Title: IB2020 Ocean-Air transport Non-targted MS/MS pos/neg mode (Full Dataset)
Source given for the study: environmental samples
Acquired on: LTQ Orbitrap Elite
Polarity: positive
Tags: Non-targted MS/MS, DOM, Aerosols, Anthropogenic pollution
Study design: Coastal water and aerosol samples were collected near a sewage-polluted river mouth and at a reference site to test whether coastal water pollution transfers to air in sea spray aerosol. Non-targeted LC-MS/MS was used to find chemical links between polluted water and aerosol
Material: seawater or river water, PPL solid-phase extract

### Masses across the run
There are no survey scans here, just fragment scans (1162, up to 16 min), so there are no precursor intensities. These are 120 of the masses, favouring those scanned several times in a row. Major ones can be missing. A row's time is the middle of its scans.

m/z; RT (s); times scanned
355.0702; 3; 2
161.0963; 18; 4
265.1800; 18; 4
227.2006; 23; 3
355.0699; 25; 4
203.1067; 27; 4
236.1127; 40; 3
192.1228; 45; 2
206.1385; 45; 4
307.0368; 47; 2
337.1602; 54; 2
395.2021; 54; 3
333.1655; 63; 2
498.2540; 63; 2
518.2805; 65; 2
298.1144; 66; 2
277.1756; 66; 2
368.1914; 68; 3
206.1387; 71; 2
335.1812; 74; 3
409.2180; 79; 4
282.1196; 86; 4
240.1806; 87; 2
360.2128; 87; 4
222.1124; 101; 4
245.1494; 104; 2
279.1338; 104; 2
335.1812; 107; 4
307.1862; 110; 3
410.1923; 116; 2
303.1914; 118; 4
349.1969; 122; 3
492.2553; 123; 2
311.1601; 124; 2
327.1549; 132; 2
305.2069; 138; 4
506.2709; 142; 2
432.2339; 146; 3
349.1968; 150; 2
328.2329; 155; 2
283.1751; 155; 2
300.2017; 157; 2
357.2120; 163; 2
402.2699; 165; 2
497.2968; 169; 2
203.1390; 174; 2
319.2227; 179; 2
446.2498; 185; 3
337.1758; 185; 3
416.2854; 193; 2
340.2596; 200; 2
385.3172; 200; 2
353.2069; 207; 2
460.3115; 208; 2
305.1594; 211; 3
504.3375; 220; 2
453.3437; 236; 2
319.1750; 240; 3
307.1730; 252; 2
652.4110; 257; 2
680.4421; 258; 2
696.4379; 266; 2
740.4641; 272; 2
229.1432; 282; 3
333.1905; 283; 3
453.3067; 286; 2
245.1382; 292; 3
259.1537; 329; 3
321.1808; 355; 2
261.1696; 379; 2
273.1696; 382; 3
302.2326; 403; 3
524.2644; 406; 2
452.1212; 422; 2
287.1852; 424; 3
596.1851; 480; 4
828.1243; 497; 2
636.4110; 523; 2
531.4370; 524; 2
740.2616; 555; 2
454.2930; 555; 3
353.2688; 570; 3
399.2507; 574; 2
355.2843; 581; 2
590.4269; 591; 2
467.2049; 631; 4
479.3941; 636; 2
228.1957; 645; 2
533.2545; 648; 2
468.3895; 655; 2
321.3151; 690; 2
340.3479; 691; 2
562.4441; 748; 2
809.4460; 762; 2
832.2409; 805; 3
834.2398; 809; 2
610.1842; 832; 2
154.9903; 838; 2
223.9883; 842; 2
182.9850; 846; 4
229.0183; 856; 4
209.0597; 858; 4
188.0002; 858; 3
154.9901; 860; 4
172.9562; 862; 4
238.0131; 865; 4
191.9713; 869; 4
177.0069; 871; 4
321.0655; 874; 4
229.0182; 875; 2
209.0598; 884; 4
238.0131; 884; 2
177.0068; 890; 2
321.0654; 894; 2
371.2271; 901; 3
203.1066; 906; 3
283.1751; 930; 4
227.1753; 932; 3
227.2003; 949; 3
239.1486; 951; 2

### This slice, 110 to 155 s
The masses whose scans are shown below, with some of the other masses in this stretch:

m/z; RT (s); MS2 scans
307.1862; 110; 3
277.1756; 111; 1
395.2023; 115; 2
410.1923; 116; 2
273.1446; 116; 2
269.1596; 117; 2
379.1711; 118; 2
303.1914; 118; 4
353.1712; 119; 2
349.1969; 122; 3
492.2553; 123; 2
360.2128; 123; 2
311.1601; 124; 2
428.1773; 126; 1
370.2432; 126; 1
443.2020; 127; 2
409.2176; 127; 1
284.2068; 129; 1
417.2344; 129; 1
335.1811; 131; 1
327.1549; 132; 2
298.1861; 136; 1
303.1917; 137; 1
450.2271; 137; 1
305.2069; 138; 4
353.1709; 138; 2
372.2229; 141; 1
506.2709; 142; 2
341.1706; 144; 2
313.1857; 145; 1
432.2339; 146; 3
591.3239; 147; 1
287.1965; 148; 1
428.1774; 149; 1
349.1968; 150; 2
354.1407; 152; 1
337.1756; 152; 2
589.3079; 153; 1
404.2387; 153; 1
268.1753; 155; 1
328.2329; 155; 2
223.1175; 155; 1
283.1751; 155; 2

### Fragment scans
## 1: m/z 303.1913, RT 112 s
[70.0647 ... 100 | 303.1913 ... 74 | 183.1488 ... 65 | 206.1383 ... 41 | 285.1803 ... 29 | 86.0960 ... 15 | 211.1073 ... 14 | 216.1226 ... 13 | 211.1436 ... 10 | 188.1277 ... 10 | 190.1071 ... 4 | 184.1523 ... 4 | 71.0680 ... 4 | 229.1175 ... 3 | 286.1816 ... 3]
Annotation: Peaks explained: 206.1383 C9H20NO4+, 183.1488 C10H19N2O+, 70.0647 C4H8N+. Ion C14H27N2O5+, likely [M+H]+ of C14H26N2O5; structure open.
Chance of each structure for C14H26N2O5 [M+H]+: CCC(C)C(NC(=O)C1CCCN1)C(=O)OCC(O)CO (in silico) 16% | something else 84%

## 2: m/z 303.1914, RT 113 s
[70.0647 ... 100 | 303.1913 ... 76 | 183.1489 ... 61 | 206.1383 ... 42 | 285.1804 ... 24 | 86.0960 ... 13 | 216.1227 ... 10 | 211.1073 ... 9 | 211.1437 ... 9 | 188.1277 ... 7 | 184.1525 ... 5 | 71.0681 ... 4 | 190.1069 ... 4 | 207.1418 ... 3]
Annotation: Fragment formulas: 183.1489 C10H19N2O+, 70.0647 C4H8N+. Ion C14H27N2O5+, likely [M+H]+ of C14H26N2O5; structure open. Class: Carboxylic acids and derivatives.
Chance of each structure for C14H26N2O5 [M+H]+: CCC(C)C(NC(=O)C1CCCN1)C(=O)OCC(O)CO (in silico) 16% | something else 84%

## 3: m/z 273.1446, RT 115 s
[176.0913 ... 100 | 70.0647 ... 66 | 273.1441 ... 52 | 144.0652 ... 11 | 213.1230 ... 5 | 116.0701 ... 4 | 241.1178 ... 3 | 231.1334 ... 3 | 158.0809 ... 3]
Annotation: Assigned product ions: 213.1230 C10H17N2O3+, 176.0913 C7H14NO4+, 144.0652 C6H10NO3+, 70.0647 C4H8N+. Ion C12H21N2O5+, likely [M+H]+ of C12H20N2O5; structure open.
Chance of each structure for C12H20N2O5 [M+H]+: COC(=O)CCC(NC(=O)C1CCCN1)C(=O)OC (in silico) 19% | 2-[[(2S)-pyrrolidine-2-carbonyl]amino]heptanedioic acid, O=C(O)CCCCC(NC(=O)C1CCCN1)C(=O)O 4% | something else 77%

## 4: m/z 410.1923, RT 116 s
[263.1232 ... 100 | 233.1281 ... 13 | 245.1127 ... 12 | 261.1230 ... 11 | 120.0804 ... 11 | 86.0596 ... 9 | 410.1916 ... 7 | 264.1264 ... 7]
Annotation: Ion C19H28N3O7+, likely [M+H]+ of C19H27N3O7; structure open. Class: Carboxylic acids and derivatives.
Chance of each structure for C19H27N3O7 [M+H]+: NC(Cc1ccccc1)C(=O)N1CC(O)CC1C(=O)NCC(=O)OCC(O)CO (in silico) 15% | NC(Cc1ccccc1)C(=O)N1CCC(O)C1C(=O)NCC(=O)OCC(O)CO (in silico) 4% | something else 81%

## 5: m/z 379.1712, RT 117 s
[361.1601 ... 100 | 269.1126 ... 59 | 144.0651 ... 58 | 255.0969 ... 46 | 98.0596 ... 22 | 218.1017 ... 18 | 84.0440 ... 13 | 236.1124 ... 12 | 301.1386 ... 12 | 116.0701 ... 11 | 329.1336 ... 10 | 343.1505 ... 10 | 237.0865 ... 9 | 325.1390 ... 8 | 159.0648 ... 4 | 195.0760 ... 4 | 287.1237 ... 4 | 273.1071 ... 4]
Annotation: Fragment formulas: 361.1601 C15H25N2O8+, 269.1126 C12H17N2O5+, 144.0651 C6H10NO3+. Ion C15H27N2O9+, likely [M+H]+ of C15H26N2O9; structure open.

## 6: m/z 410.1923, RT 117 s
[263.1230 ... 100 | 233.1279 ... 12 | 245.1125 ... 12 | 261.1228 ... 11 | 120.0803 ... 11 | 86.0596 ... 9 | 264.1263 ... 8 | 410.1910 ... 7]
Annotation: Assigned product ions: 263.1230 C10H19N2O6+, 261.1228 C14H17N2O3+, 245.1125 C10H17N2O5+, 233.1279 C13H17N2O2+. Ion C19H28N3O7+, likely [M+H]+ of C19H27N3O7; structure open.
Chance of each structure for C19H27N3O7 [M+H]+: NC(Cc1ccccc1)C(=O)N1CC(O)CC1C(=O)NCC(=O)OCC(O)CO (in silico) 15% | NC(Cc1ccccc1)C(=O)N1CCC(O)C1C(=O)NCC(=O)OCC(O)CO (in silico) 4% | something else 81%

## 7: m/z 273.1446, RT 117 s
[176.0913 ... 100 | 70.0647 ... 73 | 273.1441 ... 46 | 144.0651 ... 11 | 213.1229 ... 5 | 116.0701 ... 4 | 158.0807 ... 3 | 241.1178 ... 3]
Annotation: Assigned ions: 213.1229 C10H17N2O3+, 176.0913 C7H14NO4+, 144.0651 C6H10NO3+, 70.0647 C4H8N+. Ion C12H21N2O5+, likely [M+H]+ of C12H20N2O5; structure open.
Chance of each structure for C12H20N2O5 [M+H]+: COC(=O)CCC(NC(=O)C1CCCN1)C(=O)OC (in silico) 19% | 2-[[(2S)-pyrrolidine-2-carbonyl]amino]heptanedioic acid, O=C(O)CCCCC(NC(=O)C1CCCN1)C(=O)O 4% | something else 77%

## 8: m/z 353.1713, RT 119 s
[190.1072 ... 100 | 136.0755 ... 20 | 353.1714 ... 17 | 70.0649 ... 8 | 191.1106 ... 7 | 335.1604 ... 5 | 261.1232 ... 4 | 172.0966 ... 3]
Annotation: Fragment formulas: 190.1072 C8H16NO4+, 136.0755 C8H10NO+. Ion C17H25N2O6+, likely [M+H]+ of C17H24N2O6; structure open. Class: Carboxylic acids and derivatives.
Chance of each structure for C17H24N2O6 [M+H]+: NC(Cc1ccc(O)cc1)C(=O)N1CCCC1C(=O)OCC(O)CO (in silico) 22% | something else 78%

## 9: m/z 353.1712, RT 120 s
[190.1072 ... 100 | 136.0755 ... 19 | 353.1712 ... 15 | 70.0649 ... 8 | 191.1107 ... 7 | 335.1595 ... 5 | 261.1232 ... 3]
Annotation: Ion C17H25N2O6+, likely [M+H]+ of C17H24N2O6; structure open.
Chance of each structure for C17H24N2O6 [M+H]+: NC(Cc1ccc(O)cc1)C(=O)N1CCCC1C(=O)OCC(O)CO (in silico) 22% | something else 78%

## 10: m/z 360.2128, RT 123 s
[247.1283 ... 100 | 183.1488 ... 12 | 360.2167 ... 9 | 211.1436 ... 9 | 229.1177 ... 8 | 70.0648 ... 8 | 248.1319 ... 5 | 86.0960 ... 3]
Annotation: Fragments: 247.1283 C10H19N2O5+, 229.1177 C10H17N2O4+, 211.1436 C11H19N2O2+, 183.1488 C10H19N2O+. Ion C16H30N3O6+, likely [M+H]+ of C16H29N3O6; structure open.

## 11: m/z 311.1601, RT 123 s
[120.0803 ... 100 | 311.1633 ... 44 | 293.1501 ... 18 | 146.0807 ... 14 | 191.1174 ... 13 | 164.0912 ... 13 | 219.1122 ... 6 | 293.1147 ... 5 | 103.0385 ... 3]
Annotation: Fragments: 146.0807 C6H12NO3+, 120.0803 C8H10N+. Ion C15H23N2O5+, likely [M+H]+ of C15H22N2O5; structure open.
Chance of each structure for C15H22N2O5 [M+H]+: CC(NC(=O)C(N)Cc1ccccc1)C(=O)OCC(O)CO (in silico) 11% | something else 89%

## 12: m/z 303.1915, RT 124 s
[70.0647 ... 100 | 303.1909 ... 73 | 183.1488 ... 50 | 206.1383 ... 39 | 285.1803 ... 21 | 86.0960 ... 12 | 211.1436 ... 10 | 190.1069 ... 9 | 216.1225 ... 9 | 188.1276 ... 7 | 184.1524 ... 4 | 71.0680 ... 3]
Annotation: Assigned product ions: 285.1803 C14H25N2O4+, 206.1383 C9H20NO4+, 183.1488 C10H19N2O+, 70.0647 C4H8N+. Ion C14H27N2O5+, likely [M+H]+ of C14H26N2O5; structure open.
Chance of each structure for C14H26N2O5 [M+H]+: CCC(C)C(NC(=O)C1CCCN1)C(=O)OCC(O)CO (in silico) 16% | something else 84%

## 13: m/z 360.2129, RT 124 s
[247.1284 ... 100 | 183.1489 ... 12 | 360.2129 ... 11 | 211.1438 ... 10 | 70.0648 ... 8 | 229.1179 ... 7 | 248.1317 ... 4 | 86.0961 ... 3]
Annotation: Assigned ions: 247.1284 C10H19N2O5+, 183.1489 C10H19N2O+. Ion C16H30N3O6+, likely [M+H]+ of C16H29N3O6; structure open.

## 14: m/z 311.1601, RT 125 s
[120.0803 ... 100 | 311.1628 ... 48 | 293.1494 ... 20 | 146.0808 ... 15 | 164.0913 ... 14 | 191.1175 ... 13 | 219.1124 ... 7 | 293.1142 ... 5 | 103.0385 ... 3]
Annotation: Assigned ions: 293.1494 C15H21N2O4+, 146.0808 C6H12NO3+, 120.0803 C8H10N+. Ion C15H23N2O5+, likely [M+H]+ of C15H22N2O5; structure open. Class: Carboxylic acids and derivatives.
Chance of each structure for C15H22N2O5 [M+H]+: CC(NC(=O)C(N)Cc1ccccc1)C(=O)OCC(O)CO (in silico) 11% | something else 89%

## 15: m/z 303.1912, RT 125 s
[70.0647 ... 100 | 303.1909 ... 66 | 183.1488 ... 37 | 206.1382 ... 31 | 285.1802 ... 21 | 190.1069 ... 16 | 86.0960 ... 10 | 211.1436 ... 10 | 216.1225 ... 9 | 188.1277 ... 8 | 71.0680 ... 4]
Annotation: Assigned product ions: 285.1802 C14H25N2O4+, 206.1382 C9H20NO4+, 183.1488 C10H19N2O+, 70.0647 C4H8N+. Ion C14H27N2O5+, likely [M+H]+ of C14H26N2O5; structure open. Class: Carboxylic acids and derivatives.
Chance of each structure for C14H26N2O5 [M+H]+: CCC(C)C(NC(=O)C1CCCN1)C(=O)OCC(O)CO (in silico) 16% | something else 84%

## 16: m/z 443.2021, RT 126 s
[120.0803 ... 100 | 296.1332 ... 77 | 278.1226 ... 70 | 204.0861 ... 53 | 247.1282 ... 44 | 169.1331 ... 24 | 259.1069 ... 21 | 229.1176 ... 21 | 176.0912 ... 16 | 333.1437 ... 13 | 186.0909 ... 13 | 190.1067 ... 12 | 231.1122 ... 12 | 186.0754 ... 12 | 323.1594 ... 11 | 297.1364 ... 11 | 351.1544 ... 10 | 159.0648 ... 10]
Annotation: Assigned product ions: 296.1332 C11H22NO8+, 120.0803 C8H10N+. Ion C20H31N2O9+, likely [M+H]+ of C20H30N2O9; structure open.
Chance of each structure for C20H30N2O9 [M+H]+: NC(Cc1ccccc1)C(=O)NC(CCC(=O)OCC(O)CO)C(=O)OCC(O)CO (in silico) 16% | something else 84%

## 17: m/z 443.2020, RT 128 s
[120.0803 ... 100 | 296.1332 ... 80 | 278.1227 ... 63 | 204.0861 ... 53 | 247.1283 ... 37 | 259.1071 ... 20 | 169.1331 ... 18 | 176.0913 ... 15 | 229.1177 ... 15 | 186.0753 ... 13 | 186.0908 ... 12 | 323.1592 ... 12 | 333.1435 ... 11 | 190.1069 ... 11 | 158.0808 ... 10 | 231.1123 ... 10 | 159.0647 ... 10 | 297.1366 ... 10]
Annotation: Assigned ions: 296.1332 C11H22NO8+, 278.1227 C11H20NO7+, 204.0861 C8H14NO5+, 120.0803 C8H10N+. Ion C20H31N2O9+, likely [M+H]+ of C20H30N2O9; structure open.
Chance of each structure for C20H30N2O9 [M+H]+: NC(Cc1ccccc1)C(=O)NC(CCC(=O)OCC(O)CO)C(=O)OCC(O)CO (in silico) 16% | something else 84%

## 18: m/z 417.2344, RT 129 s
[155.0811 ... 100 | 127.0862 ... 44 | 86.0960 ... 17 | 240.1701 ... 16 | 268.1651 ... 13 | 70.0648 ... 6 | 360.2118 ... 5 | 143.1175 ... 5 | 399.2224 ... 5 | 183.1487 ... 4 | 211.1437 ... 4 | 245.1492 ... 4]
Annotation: Fragment formulas: 268.1651 C13H22N3O3+, 240.1701 C12H22N3O2+, 155.0811 C7H11N2O2+, 127.0862 C6H11N2O+, 86.0960 C5H12N+, 70.0648 C4H8N+. Ion C18H33N4O7+, likely [M+H]+ of C18H32N4O7; structure open.

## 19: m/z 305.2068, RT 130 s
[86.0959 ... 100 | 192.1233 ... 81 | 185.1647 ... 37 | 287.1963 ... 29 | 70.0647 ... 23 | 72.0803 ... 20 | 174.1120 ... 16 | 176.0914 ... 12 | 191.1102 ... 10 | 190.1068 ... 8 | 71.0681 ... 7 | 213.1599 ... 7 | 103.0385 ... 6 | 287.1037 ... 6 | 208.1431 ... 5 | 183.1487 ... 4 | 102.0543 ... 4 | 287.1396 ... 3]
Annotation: Fragments: 287.1963 C14H27N2O4+, 185.1647 C10H21N2O+, 174.1120 C8H16NO3+, 86.0959 C5H12N+, 72.0803 C4H10N+, 70.0647 C4H8N+. Ion C14H29N2O5+, likely [M+H]+ of C14H28N2O5; structure open. Class: Carboxylic acids and derivatives.
Chance of each structure for C14H28N2O5 [M+H]+: CCC(C)C(N)C(=O)NC(C(=O)OCC(O)CO)C(C)C (in silico) 11% | something else 89%

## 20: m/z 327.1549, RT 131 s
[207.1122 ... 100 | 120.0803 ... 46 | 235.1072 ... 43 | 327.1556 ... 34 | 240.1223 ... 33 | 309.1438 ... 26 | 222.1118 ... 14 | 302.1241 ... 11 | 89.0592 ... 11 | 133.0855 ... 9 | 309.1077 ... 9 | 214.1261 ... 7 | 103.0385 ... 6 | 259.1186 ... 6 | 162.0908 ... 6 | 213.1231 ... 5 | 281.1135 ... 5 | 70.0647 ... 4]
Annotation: Assigned ions: 309.1438 C15H21N2O5+, 240.1223 C12H18NO4+, 235.1072 C12H15N2O3+, 222.1118 C12H16NO3+, 207.1122 C11H15N2O2+, 120.0803 C8H10N+. Ion C15H23N2O6+, likely [M+H]+ of C15H22N2O6; structure open.
Chance of each structure for C15H22N2O6 [M+H]+: NC(CO)C(=O)NC(Cc1ccccc1)C(=O)OCC(O)CO (in silico) 18% | something else 82%

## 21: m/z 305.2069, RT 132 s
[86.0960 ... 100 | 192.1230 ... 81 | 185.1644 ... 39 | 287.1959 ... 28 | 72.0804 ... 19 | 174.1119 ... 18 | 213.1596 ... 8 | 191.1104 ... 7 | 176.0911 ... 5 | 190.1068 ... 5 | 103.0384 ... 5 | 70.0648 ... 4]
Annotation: Fragments: 287.1959 C14H27N2O4+, 192.1230 C8H18NO4+, 185.1644 C10H21N2O+, 174.1119 C8H16NO3+, 86.0960 C5H12N+, 72.0804 C4H10N+. Ion C14H29N2O5+, likely [M+H]+ of C14H28N2O5; structure open.
Chance of each structure for C14H28N2O5 [M+H]+: CCC(C)C(N)C(=O)NC(C(=O)OCC(O)CO)C(C)C (in silico) 11% | something else 89%

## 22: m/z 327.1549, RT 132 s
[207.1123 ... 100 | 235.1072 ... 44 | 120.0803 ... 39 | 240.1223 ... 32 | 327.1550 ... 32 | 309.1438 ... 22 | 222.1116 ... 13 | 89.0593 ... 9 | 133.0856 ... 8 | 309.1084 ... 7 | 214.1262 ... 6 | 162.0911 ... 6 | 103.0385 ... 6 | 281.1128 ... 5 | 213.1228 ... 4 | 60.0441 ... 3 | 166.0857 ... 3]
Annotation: Fragments: 235.1072 C12H15N2O3+, 207.1123 C11H15N2O2+, 120.0803 C8H10N+. Ion C15H23N2O6+, likely [M+H]+ of C15H22N2O6; structure open.
Chance of each structure for C15H22N2O6 [M+H]+: NC(CO)C(=O)NC(Cc1ccccc1)C(=O)OCC(O)CO (in silico) 18% | something else 82%

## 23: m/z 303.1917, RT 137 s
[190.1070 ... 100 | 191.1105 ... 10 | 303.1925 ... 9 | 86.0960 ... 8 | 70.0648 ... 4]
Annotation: Peaks explained: 190.1070 C8H16NO4+, 86.0960 C5H12N+. Ion formula C14H27N2O5+; adduct and structure open. Class: Carboxylic acids and derivatives.

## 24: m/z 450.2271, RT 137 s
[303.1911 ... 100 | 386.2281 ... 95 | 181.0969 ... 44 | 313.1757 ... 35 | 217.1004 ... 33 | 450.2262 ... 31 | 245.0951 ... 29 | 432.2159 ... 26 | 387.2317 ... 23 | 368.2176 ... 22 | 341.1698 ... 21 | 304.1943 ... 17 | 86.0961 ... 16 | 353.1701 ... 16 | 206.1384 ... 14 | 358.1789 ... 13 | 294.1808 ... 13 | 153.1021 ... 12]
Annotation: Mass differences fit H2O to 432.2159. Small ions: 153.1021 C8H13N2O+, 86.0961 C5H12N+. Possible markers: 86.0961 (leucine or isoleucine immonium). Candidate ion formulas, none certain: C19H36N3O7S+ 0.29. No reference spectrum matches.

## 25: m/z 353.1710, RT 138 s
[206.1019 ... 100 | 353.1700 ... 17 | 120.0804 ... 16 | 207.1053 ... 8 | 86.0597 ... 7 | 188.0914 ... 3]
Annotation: Assigned product ions: 206.1019 C8H16NO5+, 120.0804 C8H10N+, 86.0597 C4H8NO+. Ion C17H25N2O6+, likely [M+H]+ of C17H24N2O6; structure open. Class: Carboxylic acids and derivatives.
Chance of each structure for C17H24N2O6 [M+H]+: NC(Cc1ccccc1)C(=O)N1CC(O)CC1C(=O)OCC(O)CO (in silico) 17% | something else 83%

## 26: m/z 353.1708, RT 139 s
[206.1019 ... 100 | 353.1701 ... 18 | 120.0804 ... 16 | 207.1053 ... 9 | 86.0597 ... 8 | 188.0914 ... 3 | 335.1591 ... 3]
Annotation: Ion formula C17H25N2O6+; adduct and structure open.

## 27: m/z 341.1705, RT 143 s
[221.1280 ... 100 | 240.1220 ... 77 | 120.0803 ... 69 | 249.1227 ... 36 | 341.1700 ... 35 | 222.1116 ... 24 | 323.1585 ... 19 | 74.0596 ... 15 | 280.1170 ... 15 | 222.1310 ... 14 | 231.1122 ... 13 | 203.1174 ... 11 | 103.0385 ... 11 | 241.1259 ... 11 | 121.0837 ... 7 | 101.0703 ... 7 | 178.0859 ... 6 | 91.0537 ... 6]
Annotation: Peaks explained: 323.1585 C16H23N2O5+, 249.1227 C13H17N2O3+, 240.1220 C12H18NO4+, 222.1116 C12H16NO3+, 221.1280 C12H17N2O2+, 120.0803 C8H10N+. Ion C16H25N2O6+, likely [M+H]+ of C16H24N2O6; structure open. Class: Carboxylic acids and derivatives.
Chance of each structure for C16H24N2O6 [M+H]+: CC(O)C(N)C(=O)NC(Cc1ccccc1)C(=O)OCC(O)CO (in silico) 19% | something else 81%

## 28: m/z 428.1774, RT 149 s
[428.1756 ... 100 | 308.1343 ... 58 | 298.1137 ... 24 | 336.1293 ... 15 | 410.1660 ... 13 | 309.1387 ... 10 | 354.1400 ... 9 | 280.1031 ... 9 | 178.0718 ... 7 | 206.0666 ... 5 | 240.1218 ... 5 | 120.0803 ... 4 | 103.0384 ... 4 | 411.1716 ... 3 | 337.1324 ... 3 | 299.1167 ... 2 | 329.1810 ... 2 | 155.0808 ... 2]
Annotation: Mass differences fit H2O to 410.1660. Small ions: 120.0803 C8H10N+, 103.0384 C4H7O3+. No formula scored well. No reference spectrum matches.

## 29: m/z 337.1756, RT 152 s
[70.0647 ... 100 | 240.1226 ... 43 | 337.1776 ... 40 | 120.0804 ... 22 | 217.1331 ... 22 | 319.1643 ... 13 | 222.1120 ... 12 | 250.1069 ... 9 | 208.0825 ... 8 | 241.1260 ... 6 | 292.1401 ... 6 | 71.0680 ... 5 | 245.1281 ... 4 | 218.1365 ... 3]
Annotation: Fragments: 240.1226 C12H18NO4+, 70.0647 C4H8N+. Ion C17H25N2O5+, likely [M+H]+ of C17H24N2O5; structure open.
Chance of each structure for C17H24N2O5 [M+H]+: O=C(NC(Cc1ccccc1)C(=O)OCC(O)CO)C1CCCN1 (in silico) 20% | something else 80%

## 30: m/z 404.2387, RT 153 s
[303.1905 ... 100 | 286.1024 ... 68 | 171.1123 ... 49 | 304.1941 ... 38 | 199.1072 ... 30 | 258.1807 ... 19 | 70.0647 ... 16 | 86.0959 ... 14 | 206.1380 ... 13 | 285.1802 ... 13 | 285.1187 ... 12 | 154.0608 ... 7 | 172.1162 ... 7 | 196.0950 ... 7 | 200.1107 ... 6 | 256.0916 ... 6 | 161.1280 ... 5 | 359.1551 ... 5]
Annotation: Fragments: 303.1905 C14H27N2O5+, 171.1123 C8H15N2O2+. Ion C18H34N3O7+, likely [M+H]+ of C18H33N3O7; structure open.

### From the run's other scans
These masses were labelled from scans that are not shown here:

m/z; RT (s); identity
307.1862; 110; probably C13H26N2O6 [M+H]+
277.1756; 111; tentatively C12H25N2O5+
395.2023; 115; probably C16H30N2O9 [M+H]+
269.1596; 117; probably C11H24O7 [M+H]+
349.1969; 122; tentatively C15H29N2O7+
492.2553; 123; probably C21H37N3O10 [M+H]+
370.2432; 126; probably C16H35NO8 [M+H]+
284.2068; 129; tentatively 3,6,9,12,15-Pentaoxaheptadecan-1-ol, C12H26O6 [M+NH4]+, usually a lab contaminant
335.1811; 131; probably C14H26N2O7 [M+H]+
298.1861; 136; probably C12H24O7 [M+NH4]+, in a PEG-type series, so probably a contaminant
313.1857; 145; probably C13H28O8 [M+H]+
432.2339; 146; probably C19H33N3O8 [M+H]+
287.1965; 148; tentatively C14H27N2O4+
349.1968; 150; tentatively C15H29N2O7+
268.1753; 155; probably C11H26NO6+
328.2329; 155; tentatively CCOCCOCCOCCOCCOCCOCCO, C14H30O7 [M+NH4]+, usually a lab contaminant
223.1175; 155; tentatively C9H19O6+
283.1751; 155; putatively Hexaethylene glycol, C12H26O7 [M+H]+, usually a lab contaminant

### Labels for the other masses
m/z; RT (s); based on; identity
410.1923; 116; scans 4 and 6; probably C19H27N3O7 [M+H]+
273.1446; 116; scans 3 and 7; probably C12H20N2O5 [M+H]+
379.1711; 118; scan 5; probably C15H26N2O9 [M+H]+
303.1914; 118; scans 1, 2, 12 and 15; probably C14H26N2O5 [M+H]+
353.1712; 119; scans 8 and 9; probably C17H24N2O6 [M+H]+
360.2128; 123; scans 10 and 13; probably C16H29N3O6 [M+H]+
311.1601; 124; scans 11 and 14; probably C15H22N2O5 [M+H]+
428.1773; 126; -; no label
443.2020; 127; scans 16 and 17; probably C20H30N2O9 [M+H]+
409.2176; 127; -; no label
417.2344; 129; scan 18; probably C18H32N4O7 [M+H]+
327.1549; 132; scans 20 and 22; probably C15H22N2O6 [M+H]+
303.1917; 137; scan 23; C14H27N2O5+
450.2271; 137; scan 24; no label
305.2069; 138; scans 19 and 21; probably C14H28N2O5 [M+H]+
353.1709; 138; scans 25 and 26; probably C17H24N2O6 [M+H]+
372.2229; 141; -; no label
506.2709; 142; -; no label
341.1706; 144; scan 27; probably C16H24N2O6 [M+H]+
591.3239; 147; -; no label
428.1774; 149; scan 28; no label
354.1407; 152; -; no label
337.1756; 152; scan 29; probably C17H24N2O5 [M+H]+
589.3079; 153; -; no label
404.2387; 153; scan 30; probably C18H33N3O7 [M+H]+